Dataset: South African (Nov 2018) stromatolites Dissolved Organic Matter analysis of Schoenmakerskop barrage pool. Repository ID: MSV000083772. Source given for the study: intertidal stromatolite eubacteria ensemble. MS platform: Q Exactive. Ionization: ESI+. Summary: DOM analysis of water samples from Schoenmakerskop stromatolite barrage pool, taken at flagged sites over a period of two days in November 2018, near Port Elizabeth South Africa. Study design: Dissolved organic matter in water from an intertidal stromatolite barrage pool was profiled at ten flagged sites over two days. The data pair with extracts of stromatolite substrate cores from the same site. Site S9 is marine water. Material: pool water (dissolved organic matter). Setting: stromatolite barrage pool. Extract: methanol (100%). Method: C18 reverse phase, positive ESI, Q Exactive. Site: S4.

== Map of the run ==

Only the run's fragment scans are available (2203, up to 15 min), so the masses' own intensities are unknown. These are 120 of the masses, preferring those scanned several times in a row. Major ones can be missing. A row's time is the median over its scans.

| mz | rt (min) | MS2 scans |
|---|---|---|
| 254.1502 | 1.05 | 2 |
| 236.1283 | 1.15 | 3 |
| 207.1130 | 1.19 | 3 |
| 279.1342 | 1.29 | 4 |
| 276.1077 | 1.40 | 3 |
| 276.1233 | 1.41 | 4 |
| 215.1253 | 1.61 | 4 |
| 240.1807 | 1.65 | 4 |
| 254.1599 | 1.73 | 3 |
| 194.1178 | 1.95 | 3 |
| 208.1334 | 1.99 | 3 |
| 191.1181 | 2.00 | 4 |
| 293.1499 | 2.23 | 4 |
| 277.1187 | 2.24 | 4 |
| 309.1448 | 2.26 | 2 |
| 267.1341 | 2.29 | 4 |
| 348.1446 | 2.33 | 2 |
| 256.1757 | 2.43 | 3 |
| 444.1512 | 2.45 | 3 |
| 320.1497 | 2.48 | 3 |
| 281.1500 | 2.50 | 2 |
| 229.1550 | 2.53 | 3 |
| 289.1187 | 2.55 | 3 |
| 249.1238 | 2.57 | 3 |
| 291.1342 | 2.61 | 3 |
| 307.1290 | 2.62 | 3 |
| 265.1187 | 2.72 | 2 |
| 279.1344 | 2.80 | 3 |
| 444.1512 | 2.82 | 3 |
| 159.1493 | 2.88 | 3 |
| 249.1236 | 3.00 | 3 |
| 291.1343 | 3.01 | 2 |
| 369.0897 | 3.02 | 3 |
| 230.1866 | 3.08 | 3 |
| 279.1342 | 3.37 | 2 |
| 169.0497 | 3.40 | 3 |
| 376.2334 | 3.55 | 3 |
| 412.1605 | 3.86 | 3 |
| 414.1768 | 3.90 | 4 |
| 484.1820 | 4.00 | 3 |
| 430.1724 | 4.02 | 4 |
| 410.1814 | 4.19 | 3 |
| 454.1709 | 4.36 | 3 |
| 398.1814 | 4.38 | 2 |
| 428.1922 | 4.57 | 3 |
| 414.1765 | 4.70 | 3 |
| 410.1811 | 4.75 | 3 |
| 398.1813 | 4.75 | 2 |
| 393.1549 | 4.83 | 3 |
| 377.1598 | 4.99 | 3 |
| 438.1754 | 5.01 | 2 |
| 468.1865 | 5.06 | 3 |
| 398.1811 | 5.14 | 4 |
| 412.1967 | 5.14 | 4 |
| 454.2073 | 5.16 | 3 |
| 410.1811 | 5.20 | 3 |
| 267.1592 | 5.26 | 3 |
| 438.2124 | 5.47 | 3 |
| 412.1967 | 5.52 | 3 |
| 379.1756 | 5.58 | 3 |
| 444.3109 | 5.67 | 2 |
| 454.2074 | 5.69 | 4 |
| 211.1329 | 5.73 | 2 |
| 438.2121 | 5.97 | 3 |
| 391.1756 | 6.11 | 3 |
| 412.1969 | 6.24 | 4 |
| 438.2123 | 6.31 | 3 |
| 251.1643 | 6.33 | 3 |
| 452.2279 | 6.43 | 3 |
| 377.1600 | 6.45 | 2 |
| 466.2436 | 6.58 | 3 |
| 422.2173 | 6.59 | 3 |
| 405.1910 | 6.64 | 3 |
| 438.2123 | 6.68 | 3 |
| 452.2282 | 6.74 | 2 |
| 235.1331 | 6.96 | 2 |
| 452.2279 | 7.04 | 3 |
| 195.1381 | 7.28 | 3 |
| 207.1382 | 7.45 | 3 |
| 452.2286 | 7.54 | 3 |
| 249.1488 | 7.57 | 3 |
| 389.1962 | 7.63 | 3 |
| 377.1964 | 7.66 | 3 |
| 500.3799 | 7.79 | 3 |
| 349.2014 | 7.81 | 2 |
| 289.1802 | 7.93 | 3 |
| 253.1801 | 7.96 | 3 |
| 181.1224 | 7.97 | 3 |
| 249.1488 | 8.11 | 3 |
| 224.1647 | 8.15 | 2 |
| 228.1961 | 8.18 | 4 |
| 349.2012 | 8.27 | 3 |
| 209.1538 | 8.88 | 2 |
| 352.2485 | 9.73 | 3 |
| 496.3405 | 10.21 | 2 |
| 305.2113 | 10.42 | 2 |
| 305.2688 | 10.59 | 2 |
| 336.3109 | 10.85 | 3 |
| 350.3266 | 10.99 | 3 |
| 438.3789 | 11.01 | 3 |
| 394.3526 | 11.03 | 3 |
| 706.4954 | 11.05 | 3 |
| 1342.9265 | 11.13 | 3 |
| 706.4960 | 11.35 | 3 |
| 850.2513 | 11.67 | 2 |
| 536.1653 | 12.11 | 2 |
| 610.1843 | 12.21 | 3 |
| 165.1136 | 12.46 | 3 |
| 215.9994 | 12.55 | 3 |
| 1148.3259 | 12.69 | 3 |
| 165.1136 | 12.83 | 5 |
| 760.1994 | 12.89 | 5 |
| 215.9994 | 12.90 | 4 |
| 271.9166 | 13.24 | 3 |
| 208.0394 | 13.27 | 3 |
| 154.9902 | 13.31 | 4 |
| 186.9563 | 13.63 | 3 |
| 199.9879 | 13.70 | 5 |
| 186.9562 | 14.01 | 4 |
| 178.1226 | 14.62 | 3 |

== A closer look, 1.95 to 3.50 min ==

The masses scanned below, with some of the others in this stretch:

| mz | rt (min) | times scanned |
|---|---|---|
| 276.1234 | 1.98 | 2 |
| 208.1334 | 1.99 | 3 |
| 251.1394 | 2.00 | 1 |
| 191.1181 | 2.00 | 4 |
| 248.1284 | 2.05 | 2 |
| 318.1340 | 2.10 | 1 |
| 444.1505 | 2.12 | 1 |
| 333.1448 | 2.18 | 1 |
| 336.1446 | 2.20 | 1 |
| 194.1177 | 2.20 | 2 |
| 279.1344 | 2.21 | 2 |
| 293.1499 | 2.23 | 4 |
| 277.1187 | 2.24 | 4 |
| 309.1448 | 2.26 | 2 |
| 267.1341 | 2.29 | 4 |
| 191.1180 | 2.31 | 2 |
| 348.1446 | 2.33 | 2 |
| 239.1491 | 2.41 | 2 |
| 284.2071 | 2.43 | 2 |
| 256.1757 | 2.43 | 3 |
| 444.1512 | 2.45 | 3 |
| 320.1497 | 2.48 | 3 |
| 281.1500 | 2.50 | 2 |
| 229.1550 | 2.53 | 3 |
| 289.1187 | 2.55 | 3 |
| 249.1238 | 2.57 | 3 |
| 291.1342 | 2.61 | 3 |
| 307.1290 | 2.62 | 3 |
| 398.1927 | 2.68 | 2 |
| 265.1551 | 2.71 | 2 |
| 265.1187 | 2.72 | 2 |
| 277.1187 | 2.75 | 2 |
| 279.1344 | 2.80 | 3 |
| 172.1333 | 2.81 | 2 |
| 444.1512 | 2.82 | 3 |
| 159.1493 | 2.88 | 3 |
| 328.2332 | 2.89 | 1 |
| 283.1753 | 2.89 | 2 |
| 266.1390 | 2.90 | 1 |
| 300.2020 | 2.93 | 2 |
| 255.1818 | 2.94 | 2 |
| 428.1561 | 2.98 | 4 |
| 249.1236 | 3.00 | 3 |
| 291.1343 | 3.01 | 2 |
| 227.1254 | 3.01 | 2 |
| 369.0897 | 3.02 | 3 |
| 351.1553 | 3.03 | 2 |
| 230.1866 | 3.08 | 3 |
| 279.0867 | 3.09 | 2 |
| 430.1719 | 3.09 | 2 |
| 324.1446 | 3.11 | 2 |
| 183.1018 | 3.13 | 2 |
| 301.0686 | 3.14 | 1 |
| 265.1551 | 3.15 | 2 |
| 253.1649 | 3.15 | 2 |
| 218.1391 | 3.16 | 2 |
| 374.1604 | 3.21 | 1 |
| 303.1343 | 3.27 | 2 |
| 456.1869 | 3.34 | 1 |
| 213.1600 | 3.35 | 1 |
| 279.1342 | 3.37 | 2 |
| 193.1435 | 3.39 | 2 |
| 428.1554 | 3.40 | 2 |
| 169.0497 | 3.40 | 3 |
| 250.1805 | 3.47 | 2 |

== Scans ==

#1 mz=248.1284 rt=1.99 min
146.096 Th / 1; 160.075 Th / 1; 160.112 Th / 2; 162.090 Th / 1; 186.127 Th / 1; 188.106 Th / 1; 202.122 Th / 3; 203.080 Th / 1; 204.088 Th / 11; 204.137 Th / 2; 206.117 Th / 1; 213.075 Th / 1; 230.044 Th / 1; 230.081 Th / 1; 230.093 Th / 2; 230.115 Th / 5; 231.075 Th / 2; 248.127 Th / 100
Ion formula C14H18NO3+; adduct and structure open. This scan alone may not settle the call.

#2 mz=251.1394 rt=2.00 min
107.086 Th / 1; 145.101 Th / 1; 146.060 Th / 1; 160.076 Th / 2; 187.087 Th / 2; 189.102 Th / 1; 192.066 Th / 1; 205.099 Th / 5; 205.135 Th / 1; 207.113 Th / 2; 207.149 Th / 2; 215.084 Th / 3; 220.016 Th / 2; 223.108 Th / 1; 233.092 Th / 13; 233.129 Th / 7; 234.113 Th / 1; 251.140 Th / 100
Best ion formula, uncertain: C13H19N2O3+.

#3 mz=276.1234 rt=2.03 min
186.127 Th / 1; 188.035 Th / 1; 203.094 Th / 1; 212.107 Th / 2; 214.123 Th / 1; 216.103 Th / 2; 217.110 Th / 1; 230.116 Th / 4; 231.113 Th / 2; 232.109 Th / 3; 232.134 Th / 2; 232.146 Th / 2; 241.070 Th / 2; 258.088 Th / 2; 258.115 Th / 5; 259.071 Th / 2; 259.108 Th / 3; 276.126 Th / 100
Mass differences fit CO2 to 232.134, C2H4O2 to 216.103, CH2O2 + H2O to 212.107. No formula scored well. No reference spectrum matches.

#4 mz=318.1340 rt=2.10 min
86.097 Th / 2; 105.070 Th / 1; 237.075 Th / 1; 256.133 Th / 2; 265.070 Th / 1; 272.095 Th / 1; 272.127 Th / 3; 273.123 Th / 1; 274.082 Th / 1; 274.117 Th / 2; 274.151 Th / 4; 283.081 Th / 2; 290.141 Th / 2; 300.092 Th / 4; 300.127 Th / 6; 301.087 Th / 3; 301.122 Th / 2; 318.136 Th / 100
Mass differences fit CH2O2 to 272.127. Fragments with one fitting formula: 105.070 C8H9+, 86.097 C5H12N+. No formula scored well. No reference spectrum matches.

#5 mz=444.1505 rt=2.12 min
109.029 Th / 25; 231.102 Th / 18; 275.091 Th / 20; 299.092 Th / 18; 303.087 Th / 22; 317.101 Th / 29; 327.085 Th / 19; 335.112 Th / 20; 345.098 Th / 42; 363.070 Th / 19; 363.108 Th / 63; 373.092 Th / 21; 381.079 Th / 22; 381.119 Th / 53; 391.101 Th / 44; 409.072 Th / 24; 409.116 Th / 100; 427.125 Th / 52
Likely formula C19H22O11 ([M+NH4]+, ion C19H26NO11+).
Assigned peaks:
109.029 C6H5O2+
231.102 C14H15O3+
275.091 C15H15O5+
299.092 C17H15O5+
303.087 C16H15O6+
317.101 C17H17O6+
335.112 C17H19O7+
345.098 C18H17O7+
363.070 C17H15O9+
363.108 C18H19O8+
373.092 C19H17O8+
381.119 C18H21O9+ loss of CH5NO2
391.101 C19H19O9+ loss of 2 H2O + NH3
427.125 C19H23O11+ loss of NH3

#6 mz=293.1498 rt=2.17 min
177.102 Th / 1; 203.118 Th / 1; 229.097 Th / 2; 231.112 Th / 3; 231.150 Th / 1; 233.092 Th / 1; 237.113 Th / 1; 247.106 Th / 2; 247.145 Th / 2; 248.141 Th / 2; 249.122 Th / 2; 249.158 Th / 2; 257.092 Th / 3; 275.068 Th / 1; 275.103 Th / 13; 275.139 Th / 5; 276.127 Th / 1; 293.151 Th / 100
Mass differences fit H2O to 275.139, CH2O2 to 247.145. No formula scored well. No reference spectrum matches.

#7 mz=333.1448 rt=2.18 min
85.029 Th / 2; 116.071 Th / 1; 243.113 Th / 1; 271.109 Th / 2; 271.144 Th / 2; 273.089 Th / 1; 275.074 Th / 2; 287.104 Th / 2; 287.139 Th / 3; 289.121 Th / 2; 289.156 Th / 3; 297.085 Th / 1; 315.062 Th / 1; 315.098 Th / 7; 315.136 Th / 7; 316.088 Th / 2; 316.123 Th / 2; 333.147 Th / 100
Mass differences fit CH2O2 to 287.139, C2H6O to 287.104. Fragments with one fitting formula: 116.071 C5H10NO2+, 85.029 C4H5O2+. No formula scored well. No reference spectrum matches.

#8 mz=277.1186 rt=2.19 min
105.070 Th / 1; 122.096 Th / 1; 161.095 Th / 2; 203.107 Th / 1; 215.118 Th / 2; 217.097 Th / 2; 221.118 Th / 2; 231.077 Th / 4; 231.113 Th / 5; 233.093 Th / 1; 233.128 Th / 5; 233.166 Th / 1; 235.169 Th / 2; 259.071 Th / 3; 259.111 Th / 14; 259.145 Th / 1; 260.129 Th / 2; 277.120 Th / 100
Mass differences fit CO2 to 233.128, CH2O2 to 231.113, C2H6O to 231.077, C2H4O2 to 217.097. Fragments with one fitting formula: 122.096 C8H12N+, 105.070 C8H9+. No formula scored well. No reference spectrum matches.

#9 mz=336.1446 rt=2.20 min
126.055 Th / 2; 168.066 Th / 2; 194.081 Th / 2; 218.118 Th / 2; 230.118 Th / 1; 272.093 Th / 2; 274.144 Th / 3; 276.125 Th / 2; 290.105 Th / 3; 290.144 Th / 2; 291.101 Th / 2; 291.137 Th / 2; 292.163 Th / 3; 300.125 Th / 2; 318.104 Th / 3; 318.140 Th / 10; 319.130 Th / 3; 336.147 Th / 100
Fragments with one fitting formula: 168.066 C8H10NO3+, 126.055 C6H8NO2+. No formula scored well. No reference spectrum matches.

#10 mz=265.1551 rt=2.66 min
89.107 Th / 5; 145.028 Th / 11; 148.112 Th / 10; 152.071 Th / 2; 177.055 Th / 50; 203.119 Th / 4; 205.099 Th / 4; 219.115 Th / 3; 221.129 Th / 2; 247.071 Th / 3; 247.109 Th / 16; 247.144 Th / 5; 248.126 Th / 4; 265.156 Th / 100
[M+H]+ of C14H20N2O3, probably Feruloylputrescine, COc1cc(C=CC(=O)NCCCCN)ccc1O. Class: Cinnamic acids and derivatives.
Candidates for C14H20N2O3 [M+H]+, with the chance of each:
Feruloylputrescine, COc1cc(C=CC(=O)NCCCCN)ccc1O: 74%
COc1ccc(C=CC(=O)NCCCCN)cc1O: 3%
not listed: 23%
Assigned peaks:
89.107 C4H13N2+ (*NCCCCN)
145.028 C9H5O2+
148.112 C10H14N+
152.071 C8H10NO2+
177.055 C10H9O3+ feruloyl acylium
221.129 C12H17N2O2+ loss of C2H4O
247.144 C14H19N2O2+ loss of H2O
265.156 C14H21N2O3+ precursor

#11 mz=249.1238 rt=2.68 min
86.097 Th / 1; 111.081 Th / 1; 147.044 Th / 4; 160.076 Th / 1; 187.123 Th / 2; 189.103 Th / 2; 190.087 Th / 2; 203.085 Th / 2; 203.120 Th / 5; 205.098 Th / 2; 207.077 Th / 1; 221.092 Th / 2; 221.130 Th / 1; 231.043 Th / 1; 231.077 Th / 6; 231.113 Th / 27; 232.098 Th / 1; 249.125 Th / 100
Mass differences fit H2O to 231.113. Formula candidates: C13H17N2O3+ 0.90. Top candidate: [M+H]+ of C13H16N2O3. Under C13H17N2O3+: fragment formulas: 231.113 C13H15N2O2+, 221.092 C11H13N2O3+, 190.087 C11H12NO2+, 187.123 C12H15N2+, 160.076 C10H10NO+, 147.044 C9H7O2+, 111.081 C7H11O+, 86.097 C5H12N+. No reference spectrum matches.

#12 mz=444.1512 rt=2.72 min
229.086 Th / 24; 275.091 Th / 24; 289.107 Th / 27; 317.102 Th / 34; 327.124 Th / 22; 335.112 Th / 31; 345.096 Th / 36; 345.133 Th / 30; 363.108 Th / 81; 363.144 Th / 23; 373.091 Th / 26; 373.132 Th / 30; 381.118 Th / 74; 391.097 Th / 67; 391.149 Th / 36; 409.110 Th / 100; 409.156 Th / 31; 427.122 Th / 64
Likely formula C19H22O11 ([M+NH4]+, ion C19H26NO11+).
Assigned peaks:
229.086 C14H13O3+
275.091 C15H15O5+
289.107 C16H17O5+
317.102 C17H17O6+
335.112 C17H19O7+
345.096 C18H17O7+
363.108 C18H19O8+
373.091 C19H17O8+
381.118 C18H21O9+ loss of CH5NO2
427.122 C19H23O11+ loss of NH3

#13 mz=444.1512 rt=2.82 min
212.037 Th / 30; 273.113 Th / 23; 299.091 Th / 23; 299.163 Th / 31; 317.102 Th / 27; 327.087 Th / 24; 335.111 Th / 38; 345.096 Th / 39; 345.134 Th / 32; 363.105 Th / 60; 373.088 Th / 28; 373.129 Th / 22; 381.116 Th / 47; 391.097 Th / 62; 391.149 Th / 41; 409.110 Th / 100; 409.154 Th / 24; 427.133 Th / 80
Best ion formula, uncertain: C19H26NO11+. This scan alone may not settle the call.

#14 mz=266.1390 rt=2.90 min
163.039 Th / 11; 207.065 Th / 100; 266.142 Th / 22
[M]+ of C14H20NO4; probably Caffeoylcholine, C[N+](C)(C)CCOC(=O)C=Cc1ccc(O)c(O)c1 or a near isomer.
Candidates for C14H20NO4 [M]+, with the chance of each:
Caffeoylcholine, C[N+](C)(C)CCOC(=O)C=Cc1ccc(O)c(O)c1: 50%
not listed: 50%
Assigned peaks:
163.039 C9H7O3+
207.065 C11H11O4+ loss of C3H9N

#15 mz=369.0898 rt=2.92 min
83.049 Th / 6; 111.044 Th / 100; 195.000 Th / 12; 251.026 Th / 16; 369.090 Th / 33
Fragments with one fitting formula: 111.044 C6H7O2+, 83.049 C5H7O+. Formula candidates: C20H18O5P+ 0.13. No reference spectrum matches.

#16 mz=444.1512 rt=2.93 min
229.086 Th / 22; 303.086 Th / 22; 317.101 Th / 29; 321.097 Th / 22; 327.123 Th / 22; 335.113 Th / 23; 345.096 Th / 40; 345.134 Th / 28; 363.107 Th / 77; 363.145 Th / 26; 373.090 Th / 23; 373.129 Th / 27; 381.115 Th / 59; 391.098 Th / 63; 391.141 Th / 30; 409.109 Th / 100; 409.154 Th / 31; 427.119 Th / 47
Best ion formula, uncertain: C19H26NO11+. This scan alone may not settle the call.

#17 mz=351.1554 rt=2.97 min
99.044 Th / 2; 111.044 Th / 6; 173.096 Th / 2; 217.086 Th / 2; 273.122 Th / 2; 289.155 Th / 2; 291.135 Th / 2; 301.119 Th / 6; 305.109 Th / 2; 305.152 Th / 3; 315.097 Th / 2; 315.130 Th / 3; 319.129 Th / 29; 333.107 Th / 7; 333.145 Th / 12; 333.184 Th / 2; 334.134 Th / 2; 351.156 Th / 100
Best ion formula, uncertain: C17H23N2O6+.
Assigned peaks:
99.044 C5H7O2+
111.044 C6H7O2+
173.096 C12H13O+
217.086 C13H13O3+
289.155 C16H21N2O3+ loss of CH2O3
301.119 C16H17N2O4+
319.129 C16H19N2O5+ loss of CH4O
333.145 C17H21N2O5+ loss of H2O
351.156 C17H23N2O6+ precursor

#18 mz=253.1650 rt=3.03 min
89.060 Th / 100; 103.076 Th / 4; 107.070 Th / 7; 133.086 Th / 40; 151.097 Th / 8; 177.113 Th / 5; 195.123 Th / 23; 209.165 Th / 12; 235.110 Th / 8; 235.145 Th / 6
Formula candidates: C11H25O6+ 0.75. Top candidate: [M+H]+ of C11H24O6. Under C11H25O6+: peaks explained: 195.123 C8H19O5+, 177.113 C8H17O4+, 151.097 C6H15O4+, 133.086 C6H13O3+, 107.070 C4H11O3+, 103.076 C5H11O2+, 89.060 C4H9O2+. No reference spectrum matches.

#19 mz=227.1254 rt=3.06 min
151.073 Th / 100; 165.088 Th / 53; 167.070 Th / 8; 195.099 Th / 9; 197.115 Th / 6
Best ion formula, uncertain: C10H20NaO4+. The call may need more than this one scan.
Assigned peaks:
151.073 C7H12NaO2+ loss of C3H8O2
165.088 C8H14NaO2+ loss of C2H6O2
195.099 C9H16NaO3+ loss of CH4O
197.115 C9H18NaO3+ loss of CH2O

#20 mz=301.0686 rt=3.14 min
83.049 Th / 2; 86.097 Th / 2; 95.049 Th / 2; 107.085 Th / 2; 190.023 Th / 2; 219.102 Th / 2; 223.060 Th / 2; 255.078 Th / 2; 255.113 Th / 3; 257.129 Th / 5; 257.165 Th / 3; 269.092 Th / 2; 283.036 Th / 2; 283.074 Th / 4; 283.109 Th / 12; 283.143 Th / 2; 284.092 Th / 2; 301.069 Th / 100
Fragments with one fitting formula: 107.085 C8H11+, 95.049 C6H7O+, 86.097 C5H12N+, 83.049 C5H7O+. No formula scored well. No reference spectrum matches.

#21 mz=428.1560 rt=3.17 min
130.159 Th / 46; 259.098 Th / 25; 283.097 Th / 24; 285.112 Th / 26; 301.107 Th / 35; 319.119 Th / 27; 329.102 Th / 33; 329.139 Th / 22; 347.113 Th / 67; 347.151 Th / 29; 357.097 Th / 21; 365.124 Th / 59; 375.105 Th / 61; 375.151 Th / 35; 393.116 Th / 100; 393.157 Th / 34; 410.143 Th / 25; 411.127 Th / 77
Ion formula C19H26NO10+; adduct and structure open.
Assigned peaks:
283.097 C17H15O4+
285.112 C17H17O4+
301.107 C17H17O5+
319.119 C17H19O6+
329.102 C18H17O6+
347.113 C18H19O7+
357.097 C19H17O7+
365.124 C18H21O8+ loss of CH5NO2
375.151 C16H25NO9+•
411.127 C19H23O10+ loss of NH3

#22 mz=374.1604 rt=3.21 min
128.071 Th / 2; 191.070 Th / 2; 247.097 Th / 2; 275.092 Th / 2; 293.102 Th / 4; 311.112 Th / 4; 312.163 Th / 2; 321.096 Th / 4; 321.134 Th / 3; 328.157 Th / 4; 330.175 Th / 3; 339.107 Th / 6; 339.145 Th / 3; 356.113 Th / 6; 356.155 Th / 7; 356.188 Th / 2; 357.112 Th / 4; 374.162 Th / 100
Fragments with one fitting formula: 128.071 C6H10NO2+. No formula scored well. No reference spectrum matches.

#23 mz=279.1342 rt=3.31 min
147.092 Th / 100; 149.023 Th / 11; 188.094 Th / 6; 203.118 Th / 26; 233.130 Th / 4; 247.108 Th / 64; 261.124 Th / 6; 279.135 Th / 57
[M+H]+ of C14H18N2O4; best candidate, uncertain: alpha-ribazole, Cc1cc2ncn(C3OC(CO)C(O)C3O)c2cc1C. Class: Nucleoside and nucleotide analogues.
Candidates for C14H18N2O4 [M+H]+, with the chance of each:
alpha-ribazole, Cc1cc2ncn(C3OC(CO)C(O)C3O)c2cc1C: 68%
not listed: 32%
Assigned peaks:
147.092 C9H11N2+
149.023 C8H5O3+
203.118 C12H15N2O+ loss of C2H4O3
247.108 C13H15N2O3+ loss of CH4O
261.124 C14H17N2O3+ loss of H2O
279.135 C14H19N2O4+ precursor

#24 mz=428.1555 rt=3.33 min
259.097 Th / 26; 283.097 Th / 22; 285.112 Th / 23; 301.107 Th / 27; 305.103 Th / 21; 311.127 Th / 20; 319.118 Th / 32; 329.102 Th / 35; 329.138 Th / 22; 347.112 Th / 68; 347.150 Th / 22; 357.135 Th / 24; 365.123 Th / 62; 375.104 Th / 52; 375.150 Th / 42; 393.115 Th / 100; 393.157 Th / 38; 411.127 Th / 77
Likely formula C19H22O10 ([M+NH4]+, ion C19H26NO10+).
Assigned peaks:
259.097 C15H15O4+
283.097 C17H15O4+
285.112 C17H17O4+
301.107 C17H17O5+
305.103 C16H17O6+
319.118 C17H19O6+
329.102 C18H17O6+
347.112 C18H19O7+
365.123 C18H21O8+ loss of CH5NO2

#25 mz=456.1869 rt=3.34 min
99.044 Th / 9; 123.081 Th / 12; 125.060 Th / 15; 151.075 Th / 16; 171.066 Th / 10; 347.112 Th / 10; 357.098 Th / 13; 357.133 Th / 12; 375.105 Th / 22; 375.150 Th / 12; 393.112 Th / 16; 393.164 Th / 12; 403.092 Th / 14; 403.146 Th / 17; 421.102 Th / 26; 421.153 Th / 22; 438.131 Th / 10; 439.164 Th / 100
Best ion formula, uncertain: C21H30NO10+. This scan alone may not settle the call.

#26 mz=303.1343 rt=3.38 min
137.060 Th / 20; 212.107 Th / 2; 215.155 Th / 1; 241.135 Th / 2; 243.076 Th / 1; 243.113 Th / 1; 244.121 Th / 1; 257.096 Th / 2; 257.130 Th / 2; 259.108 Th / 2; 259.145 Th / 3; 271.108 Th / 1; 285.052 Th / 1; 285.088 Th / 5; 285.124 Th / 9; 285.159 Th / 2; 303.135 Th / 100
Likely formula C16H18N2O4 ([M+H]+, ion C16H19N2O4+).
Assigned peaks:
137.060 C8H9O2+
212.107 C14H14NO+ loss of C2H5NO3
243.076 C13H11N2O3+ loss of C3H8O
243.113 C14H15N2O2+ loss of C2H4O2
259.108 C14H15N2O3+ loss of C2H4O
259.145 C15H19N2O2+ loss of CO2
271.108 C15H15N2O3+ loss of CH4O
285.124 C16H17N2O3+ loss of H2O
303.135 C16H19N2O4+ precursor

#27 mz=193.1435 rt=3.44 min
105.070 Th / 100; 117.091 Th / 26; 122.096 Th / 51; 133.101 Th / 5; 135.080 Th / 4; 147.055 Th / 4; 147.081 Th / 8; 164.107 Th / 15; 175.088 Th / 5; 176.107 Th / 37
Likely formula C9H20O4 ([M+H]+, ion C9H21O4+).
Assigned peaks:
105.070 C8H9+
117.091 C6H13O2+ loss of C3H8O2

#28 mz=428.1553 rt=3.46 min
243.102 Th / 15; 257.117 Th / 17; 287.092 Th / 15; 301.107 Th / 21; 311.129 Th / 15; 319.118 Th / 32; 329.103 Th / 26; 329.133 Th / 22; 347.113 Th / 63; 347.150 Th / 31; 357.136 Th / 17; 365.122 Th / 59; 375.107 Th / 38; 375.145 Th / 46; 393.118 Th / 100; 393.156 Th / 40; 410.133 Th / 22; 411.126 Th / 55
Likely formula C19H22O10 ([M+NH4]+, ion C19H26NO10+).
Assigned peaks:
243.102 C15H15O3+
257.117 C16H17O3+
287.092 C16H15O5+
301.107 C17H17O5+
319.118 C17H19O6+
347.113 C18H19O7+
365.122 C18H21O8+ loss of CH5NO2
375.107 C19H19O8+ loss of 2 H2O + NH3
393.118 C19H21O9+ loss of H2O + NH3

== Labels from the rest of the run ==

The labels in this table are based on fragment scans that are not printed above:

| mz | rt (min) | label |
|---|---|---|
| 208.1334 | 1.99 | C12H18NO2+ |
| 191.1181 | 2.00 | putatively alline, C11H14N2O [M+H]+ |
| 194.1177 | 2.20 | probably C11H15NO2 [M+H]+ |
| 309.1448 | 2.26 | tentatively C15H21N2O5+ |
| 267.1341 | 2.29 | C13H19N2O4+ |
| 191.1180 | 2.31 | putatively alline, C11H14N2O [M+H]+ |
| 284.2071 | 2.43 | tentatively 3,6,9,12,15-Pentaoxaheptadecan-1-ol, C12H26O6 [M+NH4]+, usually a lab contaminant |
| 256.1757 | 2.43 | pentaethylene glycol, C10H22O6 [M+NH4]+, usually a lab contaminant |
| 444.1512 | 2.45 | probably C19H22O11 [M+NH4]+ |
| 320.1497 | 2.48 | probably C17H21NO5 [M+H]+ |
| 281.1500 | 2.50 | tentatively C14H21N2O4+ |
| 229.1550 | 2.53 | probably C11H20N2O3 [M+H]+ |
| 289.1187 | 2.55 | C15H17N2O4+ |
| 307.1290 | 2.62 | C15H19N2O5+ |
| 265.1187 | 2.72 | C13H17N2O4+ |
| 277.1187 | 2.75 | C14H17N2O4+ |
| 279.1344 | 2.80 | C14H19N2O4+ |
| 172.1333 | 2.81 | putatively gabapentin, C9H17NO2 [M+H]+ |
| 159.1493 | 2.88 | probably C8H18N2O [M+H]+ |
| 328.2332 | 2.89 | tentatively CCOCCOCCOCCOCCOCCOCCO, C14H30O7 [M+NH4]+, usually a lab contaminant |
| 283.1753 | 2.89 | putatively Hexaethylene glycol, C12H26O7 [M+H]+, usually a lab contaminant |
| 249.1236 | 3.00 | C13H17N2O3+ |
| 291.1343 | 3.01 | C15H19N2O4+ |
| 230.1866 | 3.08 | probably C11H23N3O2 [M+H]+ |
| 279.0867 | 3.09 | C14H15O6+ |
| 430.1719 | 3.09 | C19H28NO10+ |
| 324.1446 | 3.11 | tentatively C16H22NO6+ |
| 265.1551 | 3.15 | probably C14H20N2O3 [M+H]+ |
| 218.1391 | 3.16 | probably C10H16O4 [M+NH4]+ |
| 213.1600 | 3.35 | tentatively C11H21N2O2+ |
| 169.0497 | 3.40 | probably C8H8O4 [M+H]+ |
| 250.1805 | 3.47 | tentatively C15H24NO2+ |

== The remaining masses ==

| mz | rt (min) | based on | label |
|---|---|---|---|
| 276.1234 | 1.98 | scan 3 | unknown |
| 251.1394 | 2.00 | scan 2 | tentatively C13H19N2O3+ |
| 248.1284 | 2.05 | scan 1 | probably C14H18NO3+ |
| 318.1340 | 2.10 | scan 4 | unknown |
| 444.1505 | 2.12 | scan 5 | probably C19H22O11 [M+NH4]+ |
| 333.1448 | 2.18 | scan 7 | unknown |
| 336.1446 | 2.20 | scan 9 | unknown |
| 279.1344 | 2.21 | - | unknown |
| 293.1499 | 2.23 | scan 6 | unknown |
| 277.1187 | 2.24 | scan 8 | unknown |
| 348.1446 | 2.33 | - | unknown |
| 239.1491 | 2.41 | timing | probably [M+H]+ of the molecule that gives 256.1757 (pentaethylene glycol), usually a lab contaminant |
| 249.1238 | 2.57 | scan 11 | unknown |
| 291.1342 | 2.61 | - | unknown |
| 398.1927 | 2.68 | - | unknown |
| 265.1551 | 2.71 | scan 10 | likely Feruloylputrescine, C14H20N2O3 [M+H]+ |
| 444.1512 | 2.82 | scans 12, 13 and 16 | probably C19H22O11 [M+NH4]+ |
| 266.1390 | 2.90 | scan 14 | likely Caffeoylcholine or an isomer, C14H20NO4 [M]+ |
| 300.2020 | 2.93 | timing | probably [M+NH4]+ of the molecule that gives 283.1753 (putatively Hexaethylene glycol), usually a lab contaminant |
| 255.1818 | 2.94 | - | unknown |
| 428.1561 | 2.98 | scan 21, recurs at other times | C19H26NO10+ (perhaps background, or a peak's tail) |
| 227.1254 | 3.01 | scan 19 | tentatively C10H20NaO4+ |
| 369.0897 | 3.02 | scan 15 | unknown |
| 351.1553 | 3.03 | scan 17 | tentatively C17H23N2O6+ |
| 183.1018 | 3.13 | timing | probably [M+H-H2O]+ of the molecule that gives 218.1391 (C10H16O4) |
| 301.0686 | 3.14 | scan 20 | unknown |
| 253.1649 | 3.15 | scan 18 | unknown |
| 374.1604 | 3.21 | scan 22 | unknown |
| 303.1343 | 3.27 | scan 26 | probably C16H18N2O4 [M+H]+ |
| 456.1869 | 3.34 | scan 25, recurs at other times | tentatively C21H30NO10+ (perhaps background, or a peak's tail) |
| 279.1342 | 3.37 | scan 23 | tentatively alpha-ribazole, C14H18N2O4 [M+H]+ |
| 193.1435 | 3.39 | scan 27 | probably C9H20O4 [M+H]+ |
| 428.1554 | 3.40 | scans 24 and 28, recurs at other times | probably C19H22O10 [M+NH4]+ (perhaps background, or a peak's tail) |

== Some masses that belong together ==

- At 2.43 min, 2 masses probably come from one molecule, pentaethylene glycol (C10H22O6), usually a lab contaminant: 256.1757 [M+NH4]+ and 239.1491 [M+H]+.
- At 2.89 min, 2 masses probably come from one molecule, putatively Hexaethylene glycol (C12H26O7), usually a lab contaminant: 283.1753 [M+H]+ and 300.2020 [M+NH4]+.
- At 3.16 min, 2 masses probably come from one molecule, C10H16O4: 218.1391 [M+NH4]+ and 183.1018 [M+H-H2O]+.